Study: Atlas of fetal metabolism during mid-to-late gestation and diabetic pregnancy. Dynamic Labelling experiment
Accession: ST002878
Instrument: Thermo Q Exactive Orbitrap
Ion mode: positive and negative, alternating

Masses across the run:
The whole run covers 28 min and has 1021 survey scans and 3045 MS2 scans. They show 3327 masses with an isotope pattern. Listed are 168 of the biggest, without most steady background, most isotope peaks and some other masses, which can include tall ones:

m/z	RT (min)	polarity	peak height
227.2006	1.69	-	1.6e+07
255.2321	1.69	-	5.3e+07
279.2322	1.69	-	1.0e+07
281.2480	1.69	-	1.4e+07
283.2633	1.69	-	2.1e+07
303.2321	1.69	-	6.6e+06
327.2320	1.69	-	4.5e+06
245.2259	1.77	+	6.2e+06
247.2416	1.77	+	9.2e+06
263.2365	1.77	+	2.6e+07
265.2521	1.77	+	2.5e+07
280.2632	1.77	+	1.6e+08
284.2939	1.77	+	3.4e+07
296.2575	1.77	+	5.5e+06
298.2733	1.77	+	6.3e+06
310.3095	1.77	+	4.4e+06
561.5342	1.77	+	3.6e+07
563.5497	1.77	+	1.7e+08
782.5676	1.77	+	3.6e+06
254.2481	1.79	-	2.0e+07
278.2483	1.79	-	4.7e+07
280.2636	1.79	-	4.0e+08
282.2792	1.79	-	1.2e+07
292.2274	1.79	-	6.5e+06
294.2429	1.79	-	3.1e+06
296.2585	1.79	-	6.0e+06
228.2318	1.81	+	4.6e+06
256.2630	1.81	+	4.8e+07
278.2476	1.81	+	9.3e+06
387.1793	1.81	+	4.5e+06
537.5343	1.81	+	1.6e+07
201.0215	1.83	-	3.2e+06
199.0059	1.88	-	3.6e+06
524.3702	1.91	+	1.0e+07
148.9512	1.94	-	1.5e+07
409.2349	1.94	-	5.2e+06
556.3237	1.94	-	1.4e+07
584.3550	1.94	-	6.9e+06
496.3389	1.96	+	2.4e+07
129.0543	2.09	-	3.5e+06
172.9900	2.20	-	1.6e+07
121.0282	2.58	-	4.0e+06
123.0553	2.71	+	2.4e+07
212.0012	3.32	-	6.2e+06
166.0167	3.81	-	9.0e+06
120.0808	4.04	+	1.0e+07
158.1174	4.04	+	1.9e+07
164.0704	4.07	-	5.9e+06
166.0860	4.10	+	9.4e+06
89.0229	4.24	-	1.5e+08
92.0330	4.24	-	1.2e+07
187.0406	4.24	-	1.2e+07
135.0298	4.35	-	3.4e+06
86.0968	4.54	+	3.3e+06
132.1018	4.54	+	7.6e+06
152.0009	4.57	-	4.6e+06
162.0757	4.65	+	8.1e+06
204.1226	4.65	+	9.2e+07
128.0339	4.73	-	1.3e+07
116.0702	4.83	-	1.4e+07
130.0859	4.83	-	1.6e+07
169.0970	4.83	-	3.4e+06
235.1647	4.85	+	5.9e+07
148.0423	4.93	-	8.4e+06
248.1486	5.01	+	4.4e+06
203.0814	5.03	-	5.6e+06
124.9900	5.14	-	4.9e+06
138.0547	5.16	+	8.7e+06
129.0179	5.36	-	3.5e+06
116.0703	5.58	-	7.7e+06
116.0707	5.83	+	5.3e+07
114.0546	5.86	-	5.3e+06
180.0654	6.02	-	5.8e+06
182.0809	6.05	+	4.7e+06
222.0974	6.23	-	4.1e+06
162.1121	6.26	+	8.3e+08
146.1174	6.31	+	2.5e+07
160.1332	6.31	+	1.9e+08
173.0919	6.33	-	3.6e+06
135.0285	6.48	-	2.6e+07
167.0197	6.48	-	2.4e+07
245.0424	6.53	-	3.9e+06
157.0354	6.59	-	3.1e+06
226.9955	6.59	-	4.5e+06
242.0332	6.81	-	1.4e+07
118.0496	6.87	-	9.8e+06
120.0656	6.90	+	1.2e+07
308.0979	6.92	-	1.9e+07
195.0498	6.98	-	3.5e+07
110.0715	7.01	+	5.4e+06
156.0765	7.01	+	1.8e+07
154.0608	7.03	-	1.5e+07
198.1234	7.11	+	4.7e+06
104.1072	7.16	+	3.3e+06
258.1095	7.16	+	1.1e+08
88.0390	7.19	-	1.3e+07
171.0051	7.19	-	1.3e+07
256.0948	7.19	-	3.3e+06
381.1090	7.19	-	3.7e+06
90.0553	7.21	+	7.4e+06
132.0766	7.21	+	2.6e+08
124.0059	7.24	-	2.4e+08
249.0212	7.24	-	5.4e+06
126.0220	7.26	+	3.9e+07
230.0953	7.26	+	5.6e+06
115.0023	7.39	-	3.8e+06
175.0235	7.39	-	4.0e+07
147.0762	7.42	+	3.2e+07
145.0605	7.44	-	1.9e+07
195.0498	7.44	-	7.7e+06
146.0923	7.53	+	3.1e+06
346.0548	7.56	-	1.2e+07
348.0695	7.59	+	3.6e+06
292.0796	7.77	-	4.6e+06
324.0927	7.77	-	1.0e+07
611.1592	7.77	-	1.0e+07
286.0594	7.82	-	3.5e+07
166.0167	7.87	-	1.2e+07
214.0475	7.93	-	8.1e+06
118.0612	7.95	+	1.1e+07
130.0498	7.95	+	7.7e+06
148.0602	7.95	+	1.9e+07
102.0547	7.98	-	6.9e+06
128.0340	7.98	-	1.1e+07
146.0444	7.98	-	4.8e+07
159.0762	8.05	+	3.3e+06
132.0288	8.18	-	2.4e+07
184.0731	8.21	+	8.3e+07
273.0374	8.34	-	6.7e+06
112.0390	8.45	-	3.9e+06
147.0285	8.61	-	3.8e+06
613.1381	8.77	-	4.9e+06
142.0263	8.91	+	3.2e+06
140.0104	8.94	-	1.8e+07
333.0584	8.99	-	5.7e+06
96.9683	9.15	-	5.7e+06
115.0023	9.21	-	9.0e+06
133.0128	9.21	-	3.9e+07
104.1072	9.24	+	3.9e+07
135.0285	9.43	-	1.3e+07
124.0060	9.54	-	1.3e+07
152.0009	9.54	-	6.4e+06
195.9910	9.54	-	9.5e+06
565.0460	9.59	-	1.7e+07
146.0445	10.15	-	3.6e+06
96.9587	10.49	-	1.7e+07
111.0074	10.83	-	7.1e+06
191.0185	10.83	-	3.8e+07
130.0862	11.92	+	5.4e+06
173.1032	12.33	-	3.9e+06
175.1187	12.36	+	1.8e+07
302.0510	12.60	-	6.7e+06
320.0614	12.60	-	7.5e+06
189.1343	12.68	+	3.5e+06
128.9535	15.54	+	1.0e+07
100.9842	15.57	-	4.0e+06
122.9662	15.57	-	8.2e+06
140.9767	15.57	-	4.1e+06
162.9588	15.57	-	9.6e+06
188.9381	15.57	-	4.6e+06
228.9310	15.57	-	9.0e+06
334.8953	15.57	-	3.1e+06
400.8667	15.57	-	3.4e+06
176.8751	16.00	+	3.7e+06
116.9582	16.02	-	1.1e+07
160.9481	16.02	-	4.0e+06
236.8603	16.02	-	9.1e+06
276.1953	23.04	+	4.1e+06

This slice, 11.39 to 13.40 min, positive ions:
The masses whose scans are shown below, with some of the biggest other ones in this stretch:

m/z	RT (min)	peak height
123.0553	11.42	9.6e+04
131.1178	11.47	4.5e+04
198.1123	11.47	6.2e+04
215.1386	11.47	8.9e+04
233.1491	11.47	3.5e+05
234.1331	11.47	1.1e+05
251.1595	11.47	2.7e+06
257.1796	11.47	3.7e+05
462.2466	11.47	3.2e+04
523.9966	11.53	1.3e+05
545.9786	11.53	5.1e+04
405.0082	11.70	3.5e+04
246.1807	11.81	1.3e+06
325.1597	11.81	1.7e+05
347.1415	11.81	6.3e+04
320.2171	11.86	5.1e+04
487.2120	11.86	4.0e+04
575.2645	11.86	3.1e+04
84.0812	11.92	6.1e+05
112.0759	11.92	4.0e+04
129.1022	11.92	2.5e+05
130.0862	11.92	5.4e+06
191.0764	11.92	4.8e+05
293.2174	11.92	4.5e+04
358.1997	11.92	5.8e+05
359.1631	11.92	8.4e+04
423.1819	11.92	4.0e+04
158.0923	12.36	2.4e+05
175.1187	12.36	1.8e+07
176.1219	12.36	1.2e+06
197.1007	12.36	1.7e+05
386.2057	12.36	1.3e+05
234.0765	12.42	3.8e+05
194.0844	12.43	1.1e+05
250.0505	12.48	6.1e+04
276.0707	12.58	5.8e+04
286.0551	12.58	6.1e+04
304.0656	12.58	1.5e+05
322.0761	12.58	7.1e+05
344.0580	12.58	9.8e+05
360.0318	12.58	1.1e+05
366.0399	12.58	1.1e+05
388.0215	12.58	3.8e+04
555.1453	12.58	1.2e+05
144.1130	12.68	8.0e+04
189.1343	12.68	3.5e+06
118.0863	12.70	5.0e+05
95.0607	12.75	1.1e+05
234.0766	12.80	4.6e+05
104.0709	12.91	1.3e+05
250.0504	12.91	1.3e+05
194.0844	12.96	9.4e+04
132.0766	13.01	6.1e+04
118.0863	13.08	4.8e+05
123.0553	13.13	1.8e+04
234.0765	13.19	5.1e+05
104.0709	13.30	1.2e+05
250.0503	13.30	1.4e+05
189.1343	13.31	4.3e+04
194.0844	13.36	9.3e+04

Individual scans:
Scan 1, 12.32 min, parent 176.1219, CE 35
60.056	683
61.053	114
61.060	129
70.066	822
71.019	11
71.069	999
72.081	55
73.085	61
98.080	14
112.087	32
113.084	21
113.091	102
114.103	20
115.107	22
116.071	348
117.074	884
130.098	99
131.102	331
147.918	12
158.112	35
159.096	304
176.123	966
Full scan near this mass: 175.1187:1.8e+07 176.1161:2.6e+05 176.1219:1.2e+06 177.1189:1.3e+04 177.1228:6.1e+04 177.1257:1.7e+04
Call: Composition C6H15N4O2+; not identified further. The selected precursor is its M+1 isotope peak.

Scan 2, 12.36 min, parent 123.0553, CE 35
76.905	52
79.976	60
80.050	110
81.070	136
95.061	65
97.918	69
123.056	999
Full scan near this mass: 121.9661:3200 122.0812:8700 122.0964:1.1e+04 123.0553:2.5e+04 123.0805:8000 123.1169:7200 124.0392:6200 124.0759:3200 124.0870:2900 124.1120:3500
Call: Composition C6H7N2O+; not identified further. This scan alone may not settle the call.

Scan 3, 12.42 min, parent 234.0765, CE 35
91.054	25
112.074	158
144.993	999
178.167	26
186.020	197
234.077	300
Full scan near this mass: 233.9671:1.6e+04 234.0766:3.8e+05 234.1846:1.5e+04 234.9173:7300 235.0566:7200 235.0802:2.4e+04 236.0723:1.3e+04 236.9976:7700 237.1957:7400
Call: [M+Na]+ of C7H17NO4S; best candidate, uncertain: C[N+](C)(CCO)CCCS(=O)(=O)[O-]. (p = 0.52).
Fragment ions:
112.074: C4H11NNaO+
144.993: C3H6NaO3S+ loss of C4H11NO
234.077: C7H17NNaO4S+ precursor
Structure candidates for C7H17NO4S [M+Na]+, most likely first:
0.52 C[N+](C)(CCO)CCCS(=O)(=O)[O-]
0.48 none of these

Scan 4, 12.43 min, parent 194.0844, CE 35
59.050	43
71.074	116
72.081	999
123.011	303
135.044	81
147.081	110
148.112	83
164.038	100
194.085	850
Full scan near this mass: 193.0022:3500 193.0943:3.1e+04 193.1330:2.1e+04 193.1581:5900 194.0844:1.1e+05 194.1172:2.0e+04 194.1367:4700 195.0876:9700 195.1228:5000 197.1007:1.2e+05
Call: Ion formula probably C7H16NO3S+. (p = 0.77).
Fragment ions:
59.050: C3H7O+
72.081: C4H10N+
123.011: C3H7O3S+ loss of C4H9N
164.038: C5H10NO3S+ loss of C2H6
194.085: C7H16NO3S+ precursor

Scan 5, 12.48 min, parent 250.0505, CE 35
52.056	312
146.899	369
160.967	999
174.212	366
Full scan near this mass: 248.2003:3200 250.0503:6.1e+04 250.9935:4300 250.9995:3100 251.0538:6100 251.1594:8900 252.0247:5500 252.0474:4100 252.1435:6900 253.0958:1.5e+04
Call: Composition C7H17KNO4S+; not identified further. This ion alone may not settle the call. Some main peaks are unassigned, so the spectrum may be mixed.

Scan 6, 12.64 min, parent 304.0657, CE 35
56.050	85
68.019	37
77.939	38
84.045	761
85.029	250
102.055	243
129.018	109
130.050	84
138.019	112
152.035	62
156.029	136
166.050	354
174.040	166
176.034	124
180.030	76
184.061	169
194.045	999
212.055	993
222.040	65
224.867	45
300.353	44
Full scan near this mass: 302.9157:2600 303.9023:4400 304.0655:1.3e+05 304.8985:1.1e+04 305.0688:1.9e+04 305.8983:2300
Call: Composition C11H14NO9+; not identified further. (p = 1.00).
Fragment ions:
56.050: C3H6N+
84.045: C4H6NO+
85.029: C4H5O2+
102.055: C4H8NO2+
129.018: C5H5O4+
130.050: C5H8NO3+
138.019: C6H4NO3+
152.035: C7H6NO3+
156.029: C6H6NO4+
166.050: C8H8NO3+
174.040: C6H8NO5+
176.034: C9H6NO3+
180.030: C8H6NO4+
184.061: C8H10NO4+
194.045: C9H8NO4+
212.055: C9H10NO5+ loss of C2H4O4
222.040: C10H8NO5+
Structure candidates, most likely first:
0.17 O=C(O)CCC(C(=O)O)N1C(=O)CC(O)(CC(=O)O)C1=O as [M+H]+
0.07 O=C(O)CCC(NC(=O)CC(O)(CC(=O)O)C(=O)O)C(=O)O as [M+H-H2O]+
0.76 none of these

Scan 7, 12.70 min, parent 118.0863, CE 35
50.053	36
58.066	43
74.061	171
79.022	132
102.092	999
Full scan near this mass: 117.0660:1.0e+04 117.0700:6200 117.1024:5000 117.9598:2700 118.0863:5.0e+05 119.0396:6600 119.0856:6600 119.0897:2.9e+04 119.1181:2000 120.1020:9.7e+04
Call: Composition C5H12NO2+; not identified further.

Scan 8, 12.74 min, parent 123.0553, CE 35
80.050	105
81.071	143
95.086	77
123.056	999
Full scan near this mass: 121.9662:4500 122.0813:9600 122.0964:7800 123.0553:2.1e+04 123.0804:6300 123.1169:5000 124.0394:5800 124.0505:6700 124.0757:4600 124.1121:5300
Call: Composition C6H7N2O+; not identified further.

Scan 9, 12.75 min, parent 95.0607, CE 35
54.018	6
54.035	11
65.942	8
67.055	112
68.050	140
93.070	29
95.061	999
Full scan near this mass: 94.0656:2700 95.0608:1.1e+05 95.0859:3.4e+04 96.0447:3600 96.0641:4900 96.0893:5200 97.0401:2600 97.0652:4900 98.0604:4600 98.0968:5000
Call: C5H7N2+; most likely C5H6N2 as [M+H]+. No structure assigned.

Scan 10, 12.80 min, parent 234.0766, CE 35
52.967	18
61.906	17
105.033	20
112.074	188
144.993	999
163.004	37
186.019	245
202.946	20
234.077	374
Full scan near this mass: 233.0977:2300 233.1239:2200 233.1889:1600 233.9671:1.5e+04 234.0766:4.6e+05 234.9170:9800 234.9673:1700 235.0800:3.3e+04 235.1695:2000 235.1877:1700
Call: [M+Na]+ of C7H17NO4S; best candidate, uncertain: C[N+](C)(CCO)CCCS(=O)(=O)[O-]. (p = 0.52).
Fragment ions:
112.074: C4H11NNaO+
144.993: C3H6NaO3S+ loss of C4H11NO
234.077: C7H17NNaO4S+ precursor
Structure candidates for C7H17NO4S [M+Na]+, most likely first:
0.52 C[N+](C)(CCO)CCCS(=O)(=O)[O-]
0.48 none of these

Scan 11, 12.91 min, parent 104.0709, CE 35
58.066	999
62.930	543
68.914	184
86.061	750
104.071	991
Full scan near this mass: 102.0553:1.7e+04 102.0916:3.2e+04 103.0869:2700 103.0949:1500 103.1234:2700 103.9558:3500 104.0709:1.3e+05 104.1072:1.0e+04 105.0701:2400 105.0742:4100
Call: Ion formula probably C4H10NO2+. (p = 0.72).
Fragment ions:
58.066: C3H8N+ loss of CH2O2
86.061: C4H8NO+ loss of H2O
104.071: C4H10NO2+ precursor

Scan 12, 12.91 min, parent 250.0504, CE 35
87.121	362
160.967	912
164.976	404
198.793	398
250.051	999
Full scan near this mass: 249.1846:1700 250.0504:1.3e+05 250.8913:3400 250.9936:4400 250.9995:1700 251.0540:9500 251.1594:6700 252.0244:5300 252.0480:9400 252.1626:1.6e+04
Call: Composition C7H17KNO4S+; not identified further. This ion alone may not settle the call.

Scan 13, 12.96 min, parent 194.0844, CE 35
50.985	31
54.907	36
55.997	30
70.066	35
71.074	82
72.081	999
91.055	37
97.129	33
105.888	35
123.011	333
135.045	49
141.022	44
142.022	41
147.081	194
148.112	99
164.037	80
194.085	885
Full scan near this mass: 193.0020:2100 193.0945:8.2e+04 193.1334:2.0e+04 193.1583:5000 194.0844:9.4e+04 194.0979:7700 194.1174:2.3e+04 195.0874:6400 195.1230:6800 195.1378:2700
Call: Ion formula probably C7H16NO3S+. (p = 0.77).
Fragment ions:
72.081: C4H10N+
123.011: C3H7O3S+ loss of C4H9N
164.037: C5H10NO3S+ loss of C2H6
194.085: C7H16NO3S+ precursor

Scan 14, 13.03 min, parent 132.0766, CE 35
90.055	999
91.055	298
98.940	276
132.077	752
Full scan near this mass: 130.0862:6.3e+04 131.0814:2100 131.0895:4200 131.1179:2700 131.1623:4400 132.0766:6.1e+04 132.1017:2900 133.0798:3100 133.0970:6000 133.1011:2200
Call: C4H10N3O2+; most likely C4H9N3O2 as [M+H]+. No structure assigned. (p = 0.72). Class: Carboxylic acids and derivatives.
Fragment ions:
90.055: C3H8NO2+ loss of CH2N2
132.077: C4H10N3O2+ precursor
Structure candidates for C4H9N3O2 [M+H]+, most likely first:
0.32 Creatine, CN(CC(=O)O)C(=N)N
0.05 2-carbamimidamidopropanoic acid, CC(NC(=N)N)C(=O)O
0.63 none of these

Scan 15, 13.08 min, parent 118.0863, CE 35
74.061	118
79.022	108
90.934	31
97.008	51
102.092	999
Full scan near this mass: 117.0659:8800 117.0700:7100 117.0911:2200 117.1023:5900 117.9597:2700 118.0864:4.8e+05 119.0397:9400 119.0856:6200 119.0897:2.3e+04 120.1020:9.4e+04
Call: Composition C5H12NO2+; not identified further.

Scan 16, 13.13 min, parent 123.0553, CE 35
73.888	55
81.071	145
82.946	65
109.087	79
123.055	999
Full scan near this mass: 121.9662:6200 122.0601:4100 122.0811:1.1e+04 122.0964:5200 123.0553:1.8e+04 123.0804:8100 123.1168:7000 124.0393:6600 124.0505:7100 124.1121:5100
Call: Composition C6H7N2O+; not identified further. This scan alone may not settle the call. The spectrum may be mixed.

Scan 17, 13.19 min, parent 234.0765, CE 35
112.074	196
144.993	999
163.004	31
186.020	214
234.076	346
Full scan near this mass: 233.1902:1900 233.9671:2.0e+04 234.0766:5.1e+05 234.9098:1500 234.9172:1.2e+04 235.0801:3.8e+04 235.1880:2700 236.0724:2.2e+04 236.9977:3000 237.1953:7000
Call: [M+Na]+ of C7H17NO4S; best candidate, uncertain: C[N+](C)(CCO)CCCS(=O)(=O)[O-]. (p = 0.53). Class: Organic sulfonic acids and derivatives.
Fragment ions:
112.074: C4H11NNaO+
144.993: C3H6NaO3S+ loss of C4H11NO
234.076: C7H17NNaO4S+ precursor
Structure candidates for C7H17NO4S [M+Na]+, most likely first:
0.53 C[N+](C)(CCO)CCCS(=O)(=O)[O-]
0.47 none of these

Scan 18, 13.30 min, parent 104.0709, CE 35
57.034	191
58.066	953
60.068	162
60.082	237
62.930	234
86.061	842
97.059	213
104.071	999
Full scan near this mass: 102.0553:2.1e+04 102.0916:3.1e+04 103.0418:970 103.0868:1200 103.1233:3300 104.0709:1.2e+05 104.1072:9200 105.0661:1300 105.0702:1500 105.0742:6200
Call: [M+H]+ of C4H9NO2; a weak lead is 3-aminoisobutanoic acid, CC(CN)C(=O)O or something close to it. (p = 0.66).
Fragment ions:
57.034: C3H5O+ loss of CH5NO
58.066: C3H8N+ loss of CH2O2
60.082: C3H10N+ loss of CO2
86.061: C4H8NO+ loss of H2O
104.071: C4H10NO2+ precursor
Structure candidates for C4H9NO2 [M+H]+, most likely first:
0.38 3-aminoisobutanoic acid, CC(CN)C(=O)O
0.62 none of these

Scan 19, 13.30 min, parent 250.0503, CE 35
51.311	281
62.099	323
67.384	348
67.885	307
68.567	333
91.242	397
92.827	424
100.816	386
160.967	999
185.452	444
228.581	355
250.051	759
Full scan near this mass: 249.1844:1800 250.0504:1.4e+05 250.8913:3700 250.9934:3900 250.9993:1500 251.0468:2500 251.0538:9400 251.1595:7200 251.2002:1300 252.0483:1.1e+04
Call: Composition C7H17KNO4S+; not identified further. This ion alone may not settle the call. Some main peaks are unassigned, so the spectrum may be mixed.

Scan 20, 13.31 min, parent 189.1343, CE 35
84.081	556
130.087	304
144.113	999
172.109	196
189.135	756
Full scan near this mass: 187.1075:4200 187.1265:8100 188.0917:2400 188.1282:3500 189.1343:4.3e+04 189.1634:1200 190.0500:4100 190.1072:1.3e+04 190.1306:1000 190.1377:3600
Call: Composition C7H17N4O2+; not identified further. (p = 1.00).
Fragment ions:
84.081: C5H10N+
130.087: C6H12NO2+ loss of CH5N3
144.113: C6H14N3O+ loss of CH3NO
172.109: C7H14N3O2+ loss of NH3
189.135: C7H17N4O2+ precursor

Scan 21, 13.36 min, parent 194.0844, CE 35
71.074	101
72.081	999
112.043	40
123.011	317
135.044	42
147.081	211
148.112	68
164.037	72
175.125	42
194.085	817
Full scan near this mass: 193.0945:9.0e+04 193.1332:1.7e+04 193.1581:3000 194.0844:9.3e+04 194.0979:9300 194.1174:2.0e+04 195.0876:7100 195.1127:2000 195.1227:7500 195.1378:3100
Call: Ion formula probably C7H16NO3S+. (p = 0.77).
Fragment ions:
72.081: C4H10N+
123.011: C3H7O3S+ loss of C4H9N
164.037: C5H10NO3S+ loss of C2H6
194.085: C7H16NO3S+ precursor

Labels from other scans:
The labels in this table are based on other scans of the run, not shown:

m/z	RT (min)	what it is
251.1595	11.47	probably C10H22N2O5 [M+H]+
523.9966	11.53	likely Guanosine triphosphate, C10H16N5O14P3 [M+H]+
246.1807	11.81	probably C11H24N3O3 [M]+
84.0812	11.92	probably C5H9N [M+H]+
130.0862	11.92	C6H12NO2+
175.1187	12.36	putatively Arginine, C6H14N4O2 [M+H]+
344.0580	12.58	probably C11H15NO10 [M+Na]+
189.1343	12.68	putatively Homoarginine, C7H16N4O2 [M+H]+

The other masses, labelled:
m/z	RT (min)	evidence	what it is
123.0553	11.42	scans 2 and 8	probably C6H7N2O+
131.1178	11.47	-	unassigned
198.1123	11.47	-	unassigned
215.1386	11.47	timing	probably [M+H-2H2O]+ of the molecule that gives 251.1595 (C10H22N2O5)
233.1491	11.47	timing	probably [M+H-H2O]+ of the molecule that gives 251.1595 (C10H22N2O5)
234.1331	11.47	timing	probably [M+H-NH3]+ of the molecule that gives 251.1595 (C10H22N2O5)
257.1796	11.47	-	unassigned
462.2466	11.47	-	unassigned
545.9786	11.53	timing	probably [M+Na]+ of the molecule that gives 523.9966 (likely Guanosine triphosphate)
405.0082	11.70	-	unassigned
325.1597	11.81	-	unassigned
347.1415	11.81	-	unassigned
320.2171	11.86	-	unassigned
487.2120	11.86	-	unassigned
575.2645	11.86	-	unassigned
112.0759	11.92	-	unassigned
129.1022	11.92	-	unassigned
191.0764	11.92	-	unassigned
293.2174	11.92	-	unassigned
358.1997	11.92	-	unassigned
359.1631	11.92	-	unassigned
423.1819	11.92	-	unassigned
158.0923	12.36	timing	probably [M+H-NH3]+ of the molecule that gives 175.1187 (putatively Arginine)
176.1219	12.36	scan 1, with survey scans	probably an isotope peak of 175.1187
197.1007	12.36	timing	probably [M+Na]+ of the molecule that gives 175.1187 (putatively Arginine)
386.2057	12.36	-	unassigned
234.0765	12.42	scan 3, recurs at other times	tentatively C[N+](C)(CCO)CCCS(=O)(=O)[O-], C7H17NO4S [M+Na]+, usually a lab contaminant (perhaps background, or a peak's tail)
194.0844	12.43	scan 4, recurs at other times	tentatively C7H16NO3S+ (perhaps background, or a peak's tail)
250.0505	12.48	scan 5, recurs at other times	probably C7H17KNO4S+ (the spectrum may be mixed) (perhaps background, or a peak's tail)
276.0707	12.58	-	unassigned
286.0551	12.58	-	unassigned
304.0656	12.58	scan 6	C11H14NO9+
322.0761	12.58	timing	probably [M+H]+ of the molecule that gives 344.0580 (C11H15NO10)
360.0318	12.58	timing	probably [M+K]+ of the molecule that gives 344.0580 (C11H15NO10)
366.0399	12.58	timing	probably [M+2Na-H]+ of the molecule that gives 344.0580 (C11H15NO10)
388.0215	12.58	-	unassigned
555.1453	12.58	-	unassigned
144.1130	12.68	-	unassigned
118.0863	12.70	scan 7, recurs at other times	probably C5H12NO2+ (perhaps background, or a peak's tail)
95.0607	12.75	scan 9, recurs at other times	probably C5H6N2 [M+H]+ (perhaps background, or a peak's tail)
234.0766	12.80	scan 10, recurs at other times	tentatively C[N+](C)(CCO)CCCS(=O)(=O)[O-], C7H17NO4S [M+Na]+, usually a lab contaminant (perhaps background, or a peak's tail)
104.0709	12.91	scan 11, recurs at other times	tentatively C4H10NO2+ (perhaps background, or a peak's tail)
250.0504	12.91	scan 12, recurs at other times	probably C7H17KNO4S+ (perhaps background, or a peak's tail)
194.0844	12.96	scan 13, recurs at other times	tentatively C7H16NO3S+ (perhaps background, or a peak's tail)
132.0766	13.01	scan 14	probably C4H9N3O2 [M+H]+
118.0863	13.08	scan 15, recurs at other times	probably C5H12NO2+ (perhaps background, or a peak's tail)
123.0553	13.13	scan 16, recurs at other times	probably C6H7N2O+ (the spectrum may be mixed) (perhaps background, or a peak's tail)
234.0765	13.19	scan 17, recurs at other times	tentatively C[N+](C)(CCO)CCCS(=O)(=O)[O-], C7H17NO4S [M+Na]+, usually a lab contaminant (perhaps background, or a peak's tail)
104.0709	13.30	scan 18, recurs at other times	tentatively 3-aminoisobutanoic acid or an isomer, C4H9NO2 [M+H]+ (perhaps background, or a peak's tail)
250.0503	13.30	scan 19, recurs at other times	probably C7H17KNO4S+ (the spectrum may be mixed) (perhaps background, or a peak's tail)
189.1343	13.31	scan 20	C7H17N4O2+
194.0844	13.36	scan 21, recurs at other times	tentatively C7H16NO3S+ (perhaps background, or a peak's tail)

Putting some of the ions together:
- At 11.47 min, 4 masses probably come from one molecule, C10H22N2O5: 251.1595 [M+H]+, 233.1491 [M+H-H2O]+, 215.1386 [M+H-2H2O]+ and 234.1331 [M+H-NH3]+.
- At 11.53 min, 2 masses probably come from one molecule, likely Guanosine triphosphate (C10H16N5O14P3): 523.9966 [M+H]+ and 545.9786 [M+Na]+.
- At 12.36 min, 3 masses probably come from one molecule, putatively Arginine (C6H14N4O2): 175.1187 [M+H]+, 197.1007 [M+Na]+ and 158.0923 [M+H-NH3]+.
- At 12.58 min, 4 masses probably come from one molecule, C11H15NO10: 344.0580 [M+Na]+, 322.0761 [M+H]+, 360.0318 [M+K]+ and 366.0399 [M+2Na-H]+.